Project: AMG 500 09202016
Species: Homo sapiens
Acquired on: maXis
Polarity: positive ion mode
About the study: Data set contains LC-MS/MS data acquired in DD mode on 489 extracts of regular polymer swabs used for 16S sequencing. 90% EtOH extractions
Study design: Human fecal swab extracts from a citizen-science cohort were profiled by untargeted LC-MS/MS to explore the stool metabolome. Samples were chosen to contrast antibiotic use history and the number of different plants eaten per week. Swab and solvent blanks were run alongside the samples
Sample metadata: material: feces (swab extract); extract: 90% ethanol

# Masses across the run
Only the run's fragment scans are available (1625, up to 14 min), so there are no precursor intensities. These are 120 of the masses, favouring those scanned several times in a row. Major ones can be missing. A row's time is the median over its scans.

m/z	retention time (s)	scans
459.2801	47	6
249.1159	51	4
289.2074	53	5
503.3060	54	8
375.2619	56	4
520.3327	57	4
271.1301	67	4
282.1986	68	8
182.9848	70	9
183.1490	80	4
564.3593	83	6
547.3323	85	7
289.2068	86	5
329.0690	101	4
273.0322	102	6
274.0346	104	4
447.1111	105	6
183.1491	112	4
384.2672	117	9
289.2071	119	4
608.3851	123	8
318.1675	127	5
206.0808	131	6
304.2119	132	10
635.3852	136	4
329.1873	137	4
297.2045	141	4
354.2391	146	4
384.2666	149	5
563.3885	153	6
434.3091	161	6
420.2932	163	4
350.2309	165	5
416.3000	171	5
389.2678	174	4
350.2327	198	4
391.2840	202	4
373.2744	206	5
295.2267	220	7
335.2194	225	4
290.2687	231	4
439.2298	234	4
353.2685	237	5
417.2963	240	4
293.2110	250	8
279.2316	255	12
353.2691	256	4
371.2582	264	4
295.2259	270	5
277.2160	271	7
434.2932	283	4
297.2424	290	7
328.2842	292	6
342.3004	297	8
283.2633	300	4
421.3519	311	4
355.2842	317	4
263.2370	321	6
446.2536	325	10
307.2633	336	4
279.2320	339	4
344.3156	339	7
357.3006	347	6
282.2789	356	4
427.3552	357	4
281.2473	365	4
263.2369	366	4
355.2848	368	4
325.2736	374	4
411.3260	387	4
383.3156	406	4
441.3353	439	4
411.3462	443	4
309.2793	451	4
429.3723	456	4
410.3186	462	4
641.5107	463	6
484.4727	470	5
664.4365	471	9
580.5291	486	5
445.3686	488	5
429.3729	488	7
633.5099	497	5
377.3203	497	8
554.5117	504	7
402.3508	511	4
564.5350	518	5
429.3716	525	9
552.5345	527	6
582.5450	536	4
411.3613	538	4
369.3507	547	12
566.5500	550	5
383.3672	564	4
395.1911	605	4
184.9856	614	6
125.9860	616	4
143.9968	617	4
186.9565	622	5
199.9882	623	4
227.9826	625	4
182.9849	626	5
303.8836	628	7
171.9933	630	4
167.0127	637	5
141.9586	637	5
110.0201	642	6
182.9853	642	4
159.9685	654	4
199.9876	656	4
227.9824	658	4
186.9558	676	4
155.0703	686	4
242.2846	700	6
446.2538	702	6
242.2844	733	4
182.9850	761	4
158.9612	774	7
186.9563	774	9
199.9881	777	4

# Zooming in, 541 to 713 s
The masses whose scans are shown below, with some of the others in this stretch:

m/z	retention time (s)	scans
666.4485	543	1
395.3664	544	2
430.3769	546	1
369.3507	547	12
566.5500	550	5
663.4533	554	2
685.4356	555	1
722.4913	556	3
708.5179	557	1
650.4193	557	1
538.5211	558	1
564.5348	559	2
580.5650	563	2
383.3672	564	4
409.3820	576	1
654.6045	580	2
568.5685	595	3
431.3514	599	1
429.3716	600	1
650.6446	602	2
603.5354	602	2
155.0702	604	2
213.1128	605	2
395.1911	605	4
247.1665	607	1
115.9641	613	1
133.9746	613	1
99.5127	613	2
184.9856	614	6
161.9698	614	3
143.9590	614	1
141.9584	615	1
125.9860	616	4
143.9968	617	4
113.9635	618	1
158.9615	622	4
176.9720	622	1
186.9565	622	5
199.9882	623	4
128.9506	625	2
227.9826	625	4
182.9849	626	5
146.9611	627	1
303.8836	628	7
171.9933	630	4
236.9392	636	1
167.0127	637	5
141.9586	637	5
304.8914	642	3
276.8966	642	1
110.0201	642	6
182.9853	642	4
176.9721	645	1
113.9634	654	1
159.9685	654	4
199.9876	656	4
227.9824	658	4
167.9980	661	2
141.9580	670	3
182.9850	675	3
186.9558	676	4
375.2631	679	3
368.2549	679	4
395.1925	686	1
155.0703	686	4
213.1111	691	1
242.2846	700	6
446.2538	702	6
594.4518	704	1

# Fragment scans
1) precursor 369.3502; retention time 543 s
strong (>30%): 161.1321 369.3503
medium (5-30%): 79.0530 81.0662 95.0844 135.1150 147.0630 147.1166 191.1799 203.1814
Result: The ion is C27H45+.

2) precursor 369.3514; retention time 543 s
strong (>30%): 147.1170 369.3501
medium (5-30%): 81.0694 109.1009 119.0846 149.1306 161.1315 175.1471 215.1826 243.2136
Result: The ion is C27H45+. (p = 1.00). Class: Steroids and steroid derivatives.
Peak assignments:
- m/z 369.3501 C27H45+ (precursor)
- m/z 175.1471 C13H19+
- m/z 161.1315 C12H17+
- m/z 147.1170 C11H15+
- m/z 119.0846 C9H11+
- m/z 109.1009 C8H13+
- m/z 81.0694 C6H9+

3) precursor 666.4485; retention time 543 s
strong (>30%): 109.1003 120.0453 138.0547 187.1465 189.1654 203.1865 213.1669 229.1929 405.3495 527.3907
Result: Small ions: 109.1003 C8H13+.

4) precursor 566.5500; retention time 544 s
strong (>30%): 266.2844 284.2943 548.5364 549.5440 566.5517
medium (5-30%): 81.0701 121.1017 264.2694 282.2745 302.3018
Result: Tentatively the lipid Cer 36:1;O2 (C36H71NO3, [M+H]+). (p = 0.55).
Peak assignments:
- m/z 566.5517 C36H72NO3+ (precursor)
- m/z 548.5364 C36H70NO2+
- m/z 284.2943 C18H38NO+
- m/z 266.2844 C18H36N+
- m/z 264.2694 C18H34N+
- m/z 121.1017 C9H13+
- m/z 81.0701 C6H9+

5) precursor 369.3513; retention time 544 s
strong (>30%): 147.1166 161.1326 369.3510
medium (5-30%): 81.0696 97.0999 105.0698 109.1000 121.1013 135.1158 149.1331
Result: The ion is C27H45+. (p = 1.00). Class: Steroids and steroid derivatives.
Peak assignments:
- m/z 369.3510 C27H45+ (precursor)
- m/z 161.1326 C12H17+
- m/z 149.1331 C11H17+
- m/z 147.1166 C11H15+
- m/z 135.1158 C10H15+
- m/z 121.1013 C9H13+
- m/z 109.1000 C8H13+
- m/z 105.0698 C8H9+
- m/z 97.0999 C7H13+
- m/z 81.0696 C6H9+

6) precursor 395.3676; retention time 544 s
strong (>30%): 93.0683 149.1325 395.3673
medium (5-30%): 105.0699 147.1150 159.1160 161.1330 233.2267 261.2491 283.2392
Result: Tentative composition C29H47+.

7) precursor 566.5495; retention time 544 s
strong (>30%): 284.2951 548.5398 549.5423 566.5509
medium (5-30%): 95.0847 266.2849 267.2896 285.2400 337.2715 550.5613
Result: Tentatively the lipid Cer 36:1;O2 (C36H71NO3, [M+H]+). (p = 0.54).
Peak assignments:
- m/z 566.5509 C36H72NO3+ (precursor)
- m/z 548.5398 C36H70NO2+
- m/z 285.2400 C17H33O3+
- m/z 284.2951 C18H38NO+
- m/z 266.2849 C18H36N+
- m/z 95.0847 C7H11+

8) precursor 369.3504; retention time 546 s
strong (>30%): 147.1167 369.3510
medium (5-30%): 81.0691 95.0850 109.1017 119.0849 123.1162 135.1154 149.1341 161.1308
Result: The ion is C27H45+. (p = 1.00). Class: Steroids and steroid derivatives.
Peak assignments:
- m/z 369.3510 C27H45+ (precursor)
- m/z 147.1167 C11H15+
- m/z 123.1162 C9H15+
- m/z 119.0849 C9H11+
- m/z 109.1017 C8H13+
- m/z 95.0850 C7H11+
- m/z 81.0691 C6H9+
Candidates, with the chance of each:
- Cholesterol, CC(C)CCCC(C)C1CCC2C3CC=C4CC(O)CCC4(C)C3CCC12C as [M+H-H2O]+, p=14%
- 5-beta-cholestan-3-beta,6-beta-diol, CC(C)CCCC(C)C1CCC2C3CC(O)C4CC(O)CCC4(C)C3CCC12C as [M+H-2H2O]+, p=10%
- CC(C)CCCC(C)C1CCC2C3CC(O)C4=CCCCC4(C)C3CCC12C as [M+H-H2O]+, p=5%
- 5beta-cholestane-3alpha,7alpha-diol, CC(C)CCCC(C)C1CCC2C3C(O)CC4CC(O)CCC4(C)C3CCC12C as [M+H-2H2O]+, p=4%
- none of these, p=67%

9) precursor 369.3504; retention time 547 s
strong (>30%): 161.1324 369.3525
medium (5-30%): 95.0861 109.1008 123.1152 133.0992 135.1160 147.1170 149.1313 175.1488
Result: The ion is C27H45+. (p = 1.00). Class: Steroids and steroid derivatives.
Peak assignments:
- m/z 369.3525 C27H45+ (precursor)
- m/z 175.1488 C13H19+
- m/z 161.1324 C12H17+
- m/z 149.1313 C11H17+
- m/z 147.1170 C11H15+
- m/z 135.1160 C10H15+
- m/z 109.1008 C8H13+
- m/z 95.0861 C7H11+

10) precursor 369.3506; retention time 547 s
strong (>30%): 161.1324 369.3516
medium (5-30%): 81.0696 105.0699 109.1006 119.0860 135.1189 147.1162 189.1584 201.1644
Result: The ion is C27H45+. (p = 0.97). Class: Steroids and steroid derivatives.
Peak assignments:
- m/z 369.3516 C27H45+ (precursor)
- m/z 201.1644 C15H21+
- m/z 161.1324 C12H17+
- m/z 147.1162 C11H15+
- m/z 119.0860 C9H11+
- m/z 109.1006 C8H13+
- m/z 105.0699 C8H9+
- m/z 81.0696 C6H9+

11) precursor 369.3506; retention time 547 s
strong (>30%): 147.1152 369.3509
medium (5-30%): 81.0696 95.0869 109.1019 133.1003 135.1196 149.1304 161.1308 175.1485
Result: The ion is C27H45+. This scan alone may not settle the call.

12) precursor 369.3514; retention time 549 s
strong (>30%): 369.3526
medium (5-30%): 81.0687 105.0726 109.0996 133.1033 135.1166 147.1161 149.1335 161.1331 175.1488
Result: The ion is C27H45+. (p = 1.00).
Peak assignments:
- m/z 369.3526 C27H45+ (precursor)
- m/z 175.1488 C13H19+
- m/z 161.1331 C12H17+
- m/z 147.1161 C11H15+
- m/z 135.1166 C10H15+
- m/z 81.0687 C6H9+
Candidates, with the chance of each:
- Cholesterol, CC(C)CCCC(C)C1CCC2C3CC=C4CC(O)CCC4(C)C3CCC12C as [M+H-H2O]+, p=10%
- Cholesta-3,5-diene, CC(C)CCCC(C)C1CCC2C3CC=C4C=CCCC4(C)C3CCC12C as [M+H]+, p=10%
- CC(C)CCCC(C)C1CCC2C3C=CC4=CCCCC4(C)C3CCC12C as [M+H]+, p=8%
- none of these, p=72%

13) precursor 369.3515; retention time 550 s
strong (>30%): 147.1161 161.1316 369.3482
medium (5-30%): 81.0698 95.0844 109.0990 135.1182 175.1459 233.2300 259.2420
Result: The ion is C27H45+. (p = 1.00). Class: Steroids and steroid derivatives.
Peak assignments:
- m/z 369.3482 C27H45+ (precursor)
- m/z 259.2420 C19H31+
- m/z 161.1316 C12H17+
- m/z 147.1161 C11H15+
- m/z 95.0844 C7H11+
- m/z 81.0698 C6H9+

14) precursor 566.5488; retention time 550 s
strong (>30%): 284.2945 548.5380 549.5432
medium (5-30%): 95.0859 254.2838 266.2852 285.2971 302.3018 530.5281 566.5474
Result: Likely formula C36H71NO3 ([M+H]+, ion C36H72NO3+). (p = 0.94). Class: Sphingolipids.
Peak assignments:
- m/z 566.5474 C36H72NO3+ (precursor)
- m/z 548.5380 C36H70NO2+
- m/z 530.5281 C36H68NO+
- m/z 284.2945 C18H38NO+
- m/z 266.2852 C18H36N+
- m/z 254.2838 C17H36N+
- m/z 95.0859 C7H11+

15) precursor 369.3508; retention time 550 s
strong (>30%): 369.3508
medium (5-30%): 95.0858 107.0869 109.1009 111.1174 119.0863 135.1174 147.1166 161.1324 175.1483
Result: The ion is C27H45+. (p = 1.00).
Peak assignments:
- m/z 369.3508 C27H45+ (precursor)
- m/z 175.1483 C13H19+
- m/z 161.1324 C12H17+
- m/z 147.1166 C11H15+
- m/z 135.1174 C10H15+
- m/z 119.0863 C9H11+
- m/z 111.1174 C8H15+
- m/z 109.1009 C8H13+
- m/z 95.0858 C7H11+

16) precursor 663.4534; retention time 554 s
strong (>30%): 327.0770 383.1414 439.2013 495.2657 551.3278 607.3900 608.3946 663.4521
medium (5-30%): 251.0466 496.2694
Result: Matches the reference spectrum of Tris(2,4-di-tert-butylphenyl)phosphate. Formula C42H63O4P, ion [M+H]+, structure CC(C)(C)c1ccc(OP(=O)(Oc2ccc(C(C)(C)C)cc2C(C)(C)C)Oc2ccc(C(C)(C)C)cc2C(C)(C)C)c(C(C)(C)C)c1.
Peak assignments:
- m/z 663.4521 C42H64O4P+ (precursor)
- m/z 607.3900 C38H56O4P+
- m/z 551.3278 C34H48O4P+
- m/z 495.2657 C30H40O4P+
- m/z 439.2013 C26H32O4P+
- m/z 383.1414 C22H24O4P+
- m/z 327.0770 C18H16O4P+

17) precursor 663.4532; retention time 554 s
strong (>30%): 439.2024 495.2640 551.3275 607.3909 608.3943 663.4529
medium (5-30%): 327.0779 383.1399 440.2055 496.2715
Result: Neutral formula C42H63O4P ([M+H]+); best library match Tris(2,4-di-tert-butylphenyl)phosphate, SMILES CC(C)(C)c1ccc(OP(=O)(Oc2ccc(C(C)(C)C)cc2C(C)(C)C)Oc2ccc(C(C)(C)C)cc2C(C)(C)C)c(C(C)(C)C)c1. (Organic phosphoric acids and derivatives).
Peak assignments:
- m/z 663.4529 C42H64O4P+ (precursor)
- m/z 607.3909 C38H56O4P+
- m/z 551.3275 C34H48O4P+
- m/z 496.2715 C30H41O4P+•
- m/z 495.2640 C30H40O4P+
- m/z 439.2024 C26H32O4P+
- m/z 383.1399 C22H24O4P+

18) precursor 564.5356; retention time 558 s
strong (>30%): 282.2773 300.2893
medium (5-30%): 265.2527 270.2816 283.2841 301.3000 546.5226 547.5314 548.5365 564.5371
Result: The ion is C36H70NO3+. (p = 0.99).
Peak assignments:
- m/z 564.5371 C36H70NO3+ (precursor)
- m/z 546.5226 C36H68NO2+
- m/z 300.2893 C18H38NO2+
- m/z 282.2773 C18H36NO+
- m/z 265.2527 C18H33O+

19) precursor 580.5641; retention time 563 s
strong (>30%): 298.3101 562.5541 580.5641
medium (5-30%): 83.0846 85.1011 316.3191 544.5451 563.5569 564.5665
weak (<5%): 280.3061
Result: Tentatively the lipid Cer 37:1;O2 (C37H73NO3, [M+H]+). (p = 0.57).
Peak assignments:
- m/z 580.5641 C37H74NO3+ (precursor)
- m/z 562.5541 C37H72NO2+
- m/z 544.5451 C37H70NO+
- m/z 316.3191 C19H42NO2+
- m/z 298.3101 C19H40NO+
- m/z 85.1011 C6H13+
- m/z 83.0846 C6H11+

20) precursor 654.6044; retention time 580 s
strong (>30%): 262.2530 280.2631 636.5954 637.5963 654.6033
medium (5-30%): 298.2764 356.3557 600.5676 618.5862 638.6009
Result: Tentatively the lipid Cer 40:1;O4 (C40H79NO5, [M+H]+). This scan alone may not settle the call. (p = 0.54).
Peak assignments:
- m/z 654.6033 C40H80NO5+ (precursor)
- m/z 636.5954 C40H78NO4+
- m/z 280.2631 C18H34NO+
- m/z 262.2530 C18H32N+

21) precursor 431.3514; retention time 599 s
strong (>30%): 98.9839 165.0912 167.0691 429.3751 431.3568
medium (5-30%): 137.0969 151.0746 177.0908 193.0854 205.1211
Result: Small ions: 137.0969 C9H13O+.

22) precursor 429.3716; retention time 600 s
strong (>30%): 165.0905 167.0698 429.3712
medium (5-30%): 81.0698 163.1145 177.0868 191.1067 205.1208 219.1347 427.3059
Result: The ion is C29H49O2+. (p = 0.96).
Peak assignments:
- m/z 429.3712 C29H49O2+ (precursor)
- m/z 205.1208 C13H17O2+
- m/z 191.1067 C12H15O2+
- m/z 165.0905 C10H13O2+
- m/z 81.0698 C6H9+

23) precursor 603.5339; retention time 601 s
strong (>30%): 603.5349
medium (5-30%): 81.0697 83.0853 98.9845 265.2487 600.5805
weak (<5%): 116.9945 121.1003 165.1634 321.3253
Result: Tentative composition C39H71O4+.

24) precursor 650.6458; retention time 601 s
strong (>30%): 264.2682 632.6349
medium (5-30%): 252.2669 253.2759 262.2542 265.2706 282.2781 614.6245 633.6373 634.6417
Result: ceramide; Cer 18:1;O2/24:0; C42H83NO3; [M+H]+.
Peak assignments:
- m/z 632.6349 C42H82NO2+
- m/z 614.6245 C42H80NO+
- m/z 282.2781 C18H36NO+
- m/z 264.2682 C18H34N+
- m/z 252.2669 C17H34N+

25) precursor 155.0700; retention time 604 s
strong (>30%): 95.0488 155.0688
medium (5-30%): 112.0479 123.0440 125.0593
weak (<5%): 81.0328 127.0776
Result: The ion is C8H11O3+. (p = 1.00).
Peak assignments:
- m/z 155.0688 C8H11O3+ (precursor)
- m/z 125.0593 C7H9O2+
- m/z 123.0440 C7H7O2+
- m/z 95.0488 C6H7O+
- m/z 81.0328 C5H5O+

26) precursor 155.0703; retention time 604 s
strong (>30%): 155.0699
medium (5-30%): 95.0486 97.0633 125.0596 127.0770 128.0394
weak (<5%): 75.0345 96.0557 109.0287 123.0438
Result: Likely formula C8H10O3 ([M+H]+, ion C8H11O3+). (p = 0.85).
Peak assignments:
- m/z 155.0699 C8H11O3+ (precursor)
- m/z 125.0596 C7H9O2+
- m/z 123.0438 C7H7O2+
- m/z 109.0287 C6H5O2+
- m/z 95.0486 C6H7O+
Candidates for C8H10O3 [M+H]+, with the chance of each:
- 4,10-dioxatricyclo[5.2.1.02,6]decan-8-one, O=C1CC2OC1C1COCC21, p=11%
- 5-methoxy-3-methyl-7-oxabicyclo[4.1.0]hept-3-en-2-one, COC1C=C(C)C(=O)C2OC12, p=7%
- 2-(hydroxymethyl)-3,5-dimethylpyran-4-one, Cc1coc(CO)c(C)c1=O, p=5%
- 5-methoxy-1,3,3a,6a-tetrahydrocyclopenta[c]furan-4-one, COC1=CC2COCC2C1=O, p=3%
- none of these, p=74%

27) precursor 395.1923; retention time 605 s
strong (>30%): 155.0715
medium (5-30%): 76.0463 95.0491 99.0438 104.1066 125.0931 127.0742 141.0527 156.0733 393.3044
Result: Small ions: 104.1066 C5H14NO+.

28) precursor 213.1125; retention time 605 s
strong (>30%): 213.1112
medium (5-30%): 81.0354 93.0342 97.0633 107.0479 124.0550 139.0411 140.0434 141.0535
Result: Tentative composition C11H17O4+. This scan alone may not settle the call.

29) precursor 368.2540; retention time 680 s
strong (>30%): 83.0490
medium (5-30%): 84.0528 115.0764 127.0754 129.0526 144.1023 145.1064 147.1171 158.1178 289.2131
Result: Small ions: 158.1178 C8H16NO2+, 147.1171 C11H15+, 144.1023 C7H14NO2+. Tentative formulas, best first: C19H34N3O4+, score 0.29.

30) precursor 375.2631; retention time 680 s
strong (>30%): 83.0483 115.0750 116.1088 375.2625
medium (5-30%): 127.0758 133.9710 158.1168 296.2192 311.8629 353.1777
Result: Tentative composition C22H35N2O3+.

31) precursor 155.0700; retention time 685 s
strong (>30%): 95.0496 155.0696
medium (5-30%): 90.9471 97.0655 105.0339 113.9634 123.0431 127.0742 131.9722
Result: The ion is C8H11O3+. (p = 1.00).
Peak assignments:
- m/z 155.0696 C8H11O3+ (precursor)
- m/z 127.0742 C7H11O2+
- m/z 123.0431 C7H7O2+
- m/z 105.0339 C7H5O+
- m/z 97.0655 C6H9O+
- m/z 95.0496 C6H7O+
Candidates for C8H10O3 [M+H]+, with the chance of each:
- Syringol, COc1cccc(OC)c1O, p=16%
- none of these, p=84%

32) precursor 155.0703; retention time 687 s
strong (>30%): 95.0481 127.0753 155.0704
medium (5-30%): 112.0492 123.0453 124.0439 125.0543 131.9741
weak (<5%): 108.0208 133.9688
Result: The ion is C8H11O3+. (p = 1.00).
Peak assignments:
- m/z 155.0704 C8H11O3+ (precursor)
- m/z 127.0753 C7H11O2+
- m/z 108.0208 C6H4O2+•
- m/z 95.0481 C6H7O+
Candidates for C8H10O3 [M+H]+, with the chance of each:
- Syringol, COc1cccc(OC)c1O, p=25%
- 3,5-dimethoxyphenol, COc1cc(O)cc(OC)c1, p=4%
- 2,4-Dimethoxyphenol, COc1ccc(O)c(OC)c1, p=4%
- none of these, p=67%

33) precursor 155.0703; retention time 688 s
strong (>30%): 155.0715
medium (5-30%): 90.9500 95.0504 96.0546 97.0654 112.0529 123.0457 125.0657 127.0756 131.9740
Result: Mass differences fit CO to 127.0756. Small ions: 127.0756 C7H11O2+, 97.0654 C6H9O+.

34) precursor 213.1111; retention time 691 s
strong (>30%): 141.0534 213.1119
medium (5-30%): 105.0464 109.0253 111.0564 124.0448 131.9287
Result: Tentative composition C11H17O4+. This scan alone may not settle the call.

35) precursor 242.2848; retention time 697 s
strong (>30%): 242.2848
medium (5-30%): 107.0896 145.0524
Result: Tentative composition C16H36N+. This scan alone may not settle the call.

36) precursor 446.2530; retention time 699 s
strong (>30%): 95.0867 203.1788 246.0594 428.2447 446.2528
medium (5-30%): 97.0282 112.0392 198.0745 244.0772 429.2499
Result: Tentatively CC=C(C)C1C=CC2CC(C)CC(C)C2C1C(O)=C1C(=O)NC(CC(C)(O)C(=O)O)C1=O (C25H35NO6, [M+H]+).

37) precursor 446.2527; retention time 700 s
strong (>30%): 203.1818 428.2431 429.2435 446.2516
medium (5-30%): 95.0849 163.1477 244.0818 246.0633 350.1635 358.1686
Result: [M+H]+ of C25H35NO6, probably CC=C(C)C1C=CC2CC(C)CC(C)C2C1C(O)=C1C(=O)NC(CC(C)(O)C(=O)O)C1=O.

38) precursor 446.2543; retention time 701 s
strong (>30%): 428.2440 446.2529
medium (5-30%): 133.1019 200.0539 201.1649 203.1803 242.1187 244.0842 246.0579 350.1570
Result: Tentatively CC=C(C)C1C=CC2CC(C)CC(C)C2C1C(O)=C1C(=O)NC(CC(C)(O)C(=O)O)C1=O (C25H35NO6, [M+H]+). (p = 0.63).
Peak assignments:
- m/z 446.2529 C25H36NO6+ (precursor)
- m/z 428.2440 C25H34NO5+
- m/z 350.1570 C18H24NO6+
- m/z 242.1187 C15H16NO2+
- m/z 203.1803 C15H23+
- m/z 200.0539 C8H10NO5+
- m/z 133.1019 C10H13+
Candidates for C25H35NO6 [M+H]+, with the chance of each:
- CC=C(C)C1C=CC2CC(C)CC(C)C2C1C(O)=C1C(=O)NC(CC(C)(O)C(=O)O)C1=O, p=63%
- none of these, p=37%

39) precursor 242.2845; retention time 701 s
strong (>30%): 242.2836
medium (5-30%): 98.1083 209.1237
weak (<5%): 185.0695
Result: The ion is C16H36N+. (p = 0.92) Class: Organonitrogen compounds.

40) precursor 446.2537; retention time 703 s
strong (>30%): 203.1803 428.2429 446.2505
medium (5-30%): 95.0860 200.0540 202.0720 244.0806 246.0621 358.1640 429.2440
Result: [M+H]+ of C25H35NO6; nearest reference C1(=C(O)C2C(C(C)=CC)C=CC3CC(C)CC(C)C32)C(=O)NC(CC(C)(O)C(=O)O)C1=O, or a close isomer.
Peak assignments:
- m/z 446.2505 C25H36NO6+ (precursor)
- m/z 428.2429 C25H34NO5+
- m/z 358.1640 C20H24NO5+
- m/z 244.0806 C10H14NO6+
- m/z 203.1803 C15H23+
- m/z 202.0720 C8H12NO5+
- m/z 200.0540 C8H10NO5+
- m/z 95.0860 C7H11+

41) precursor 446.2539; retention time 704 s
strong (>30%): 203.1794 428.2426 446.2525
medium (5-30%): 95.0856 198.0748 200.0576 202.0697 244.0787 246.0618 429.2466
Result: C25H35NO6, [M+H]+: C1(=O)NC(CC(C)(O)C(=O)O)C(=O)C1=C(O)C1C(C(C)=CC)C=CC2CC(C)CC(C)C21 or an isomer (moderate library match).
Peak assignments:
- m/z 446.2525 C25H36NO6+ (precursor)
- m/z 428.2426 C25H34NO5+
- m/z 203.1794 C15H23+
- m/z 202.0697 C8H12NO5+
- m/z 198.0748 C9H12NO4+
- m/z 95.0856 C7H11+

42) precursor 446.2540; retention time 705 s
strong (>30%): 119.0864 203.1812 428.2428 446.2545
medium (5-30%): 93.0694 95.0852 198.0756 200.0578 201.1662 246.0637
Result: Tentatively CC=C(C)C1C=CC2CC(C)CC(C)C2C1C(O)=C1C(=O)NC(CC(C)(O)C(=O)O)C1=O or a related isomer (C25H35NO6, [M+H]+). (p = 0.58).
Peak assignments:
- m/z 446.2545 C25H36NO6+ (precursor)
- m/z 428.2428 C25H34NO5+
- m/z 198.0756 C9H12NO4+
- m/z 95.0852 C7H11+
- m/z 93.0694 C7H9+
Candidates for C25H35NO6 [M+H]+, with the chance of each:
- CC=C(C)C1C=CC2CC(C)CC(C)C2C1C(O)=C1C(=O)NC(CC(C)(O)C(=O)O)C1=O, p=36%
- CC=C(C)C=CC=CCC(C)CC(C)C=CC(=O)C1C(=O)NC(CC(C)(O)C(=O)O)C1=O, p=19%
- none of these, p=45%

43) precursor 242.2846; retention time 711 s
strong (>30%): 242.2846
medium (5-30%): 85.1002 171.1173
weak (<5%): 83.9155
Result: The ion is C16H36N+. (p = 1.00). Class: Organonitrogen compounds.
Peak assignments:
- m/z 242.2846 C16H36N+ (precursor)
- m/z 85.1002 C6H13+

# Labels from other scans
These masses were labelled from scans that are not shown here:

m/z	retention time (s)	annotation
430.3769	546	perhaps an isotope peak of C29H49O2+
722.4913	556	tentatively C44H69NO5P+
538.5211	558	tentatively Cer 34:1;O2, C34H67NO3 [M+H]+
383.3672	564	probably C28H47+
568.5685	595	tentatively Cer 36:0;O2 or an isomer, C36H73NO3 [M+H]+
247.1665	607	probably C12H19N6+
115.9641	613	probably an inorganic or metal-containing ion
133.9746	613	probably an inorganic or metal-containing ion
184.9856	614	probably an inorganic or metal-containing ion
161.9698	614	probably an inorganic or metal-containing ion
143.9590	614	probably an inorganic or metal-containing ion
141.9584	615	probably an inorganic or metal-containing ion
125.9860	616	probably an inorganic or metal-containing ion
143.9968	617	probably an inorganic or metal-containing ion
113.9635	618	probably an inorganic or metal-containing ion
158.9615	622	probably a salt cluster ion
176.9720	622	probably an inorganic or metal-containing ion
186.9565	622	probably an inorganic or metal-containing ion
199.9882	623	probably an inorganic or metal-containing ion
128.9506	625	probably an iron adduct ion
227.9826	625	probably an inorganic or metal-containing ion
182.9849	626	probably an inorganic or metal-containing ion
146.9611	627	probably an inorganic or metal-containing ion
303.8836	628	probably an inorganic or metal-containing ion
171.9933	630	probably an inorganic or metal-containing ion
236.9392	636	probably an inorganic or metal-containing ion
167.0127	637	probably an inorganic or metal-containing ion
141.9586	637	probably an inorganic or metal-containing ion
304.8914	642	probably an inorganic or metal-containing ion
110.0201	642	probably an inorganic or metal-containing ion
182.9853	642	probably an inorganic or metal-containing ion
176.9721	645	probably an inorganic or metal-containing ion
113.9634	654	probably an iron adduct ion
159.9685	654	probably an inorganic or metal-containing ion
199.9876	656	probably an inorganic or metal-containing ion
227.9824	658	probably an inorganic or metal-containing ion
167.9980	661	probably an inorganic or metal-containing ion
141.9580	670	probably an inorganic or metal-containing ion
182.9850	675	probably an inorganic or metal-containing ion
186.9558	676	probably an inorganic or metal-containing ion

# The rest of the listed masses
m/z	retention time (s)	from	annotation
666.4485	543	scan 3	unlabelled
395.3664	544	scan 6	tentatively C29H47+
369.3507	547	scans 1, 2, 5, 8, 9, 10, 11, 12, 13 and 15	probably C27H45+
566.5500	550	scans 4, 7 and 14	tentatively Cer 36:1;O2, C36H71NO3 [M+H]+
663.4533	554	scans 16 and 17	putatively Tris(2,4-di-tert-butylphenyl)phosphate, C42H63O4P [M+H]+, usually a lab contaminant
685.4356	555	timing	probably [M+Na]+ of the molecule that gives 663.4533 (putatively Tris(2,4-di-tert-butylphenyl)phosphate), usually a lab contaminant
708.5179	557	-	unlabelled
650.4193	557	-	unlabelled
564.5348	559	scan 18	C36H70NO3+
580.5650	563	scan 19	tentatively Cer 37:1;O2, C37H73NO3 [M+H]+
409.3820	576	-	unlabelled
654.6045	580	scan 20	tentatively Cer 40:1;O4, C40H79NO5 [M+H]+
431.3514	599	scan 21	unlabelled
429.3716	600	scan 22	C29H49O2+
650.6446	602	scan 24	Cer 18:1;O2/24:0, C42H83NO3 [M+H]+
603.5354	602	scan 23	tentatively C39H71O4+
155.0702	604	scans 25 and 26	probably C8H10O3 [M+H]+
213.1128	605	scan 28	tentatively C11H17O4+
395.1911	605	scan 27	unlabelled
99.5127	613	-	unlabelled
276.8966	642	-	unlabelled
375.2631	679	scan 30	tentatively C22H35N2O3+
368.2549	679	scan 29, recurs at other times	unlabelled (perhaps background, or a peak's tail)
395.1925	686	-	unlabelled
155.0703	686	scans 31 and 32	C8H11O3+
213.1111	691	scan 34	tentatively C11H17O4+
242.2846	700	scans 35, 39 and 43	tentatively C16H36N+
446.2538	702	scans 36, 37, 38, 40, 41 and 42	likely CC=C(C)C1C=CC2CC(C)CC(C)C2C1C(O)=C1C(=O)NC(CC(C)(O)C(=O)O)C1=O, C25H35NO6 [M+H]+
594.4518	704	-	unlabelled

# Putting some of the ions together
- At 554 s, 2 masses probably come from one molecule, putatively Tris(2,4-di-tert-butylphenyl)phosphate (C42H63O4P), usually a lab contaminant: 663.4533 [M+H]+ and 685.4356 [M+Na]+.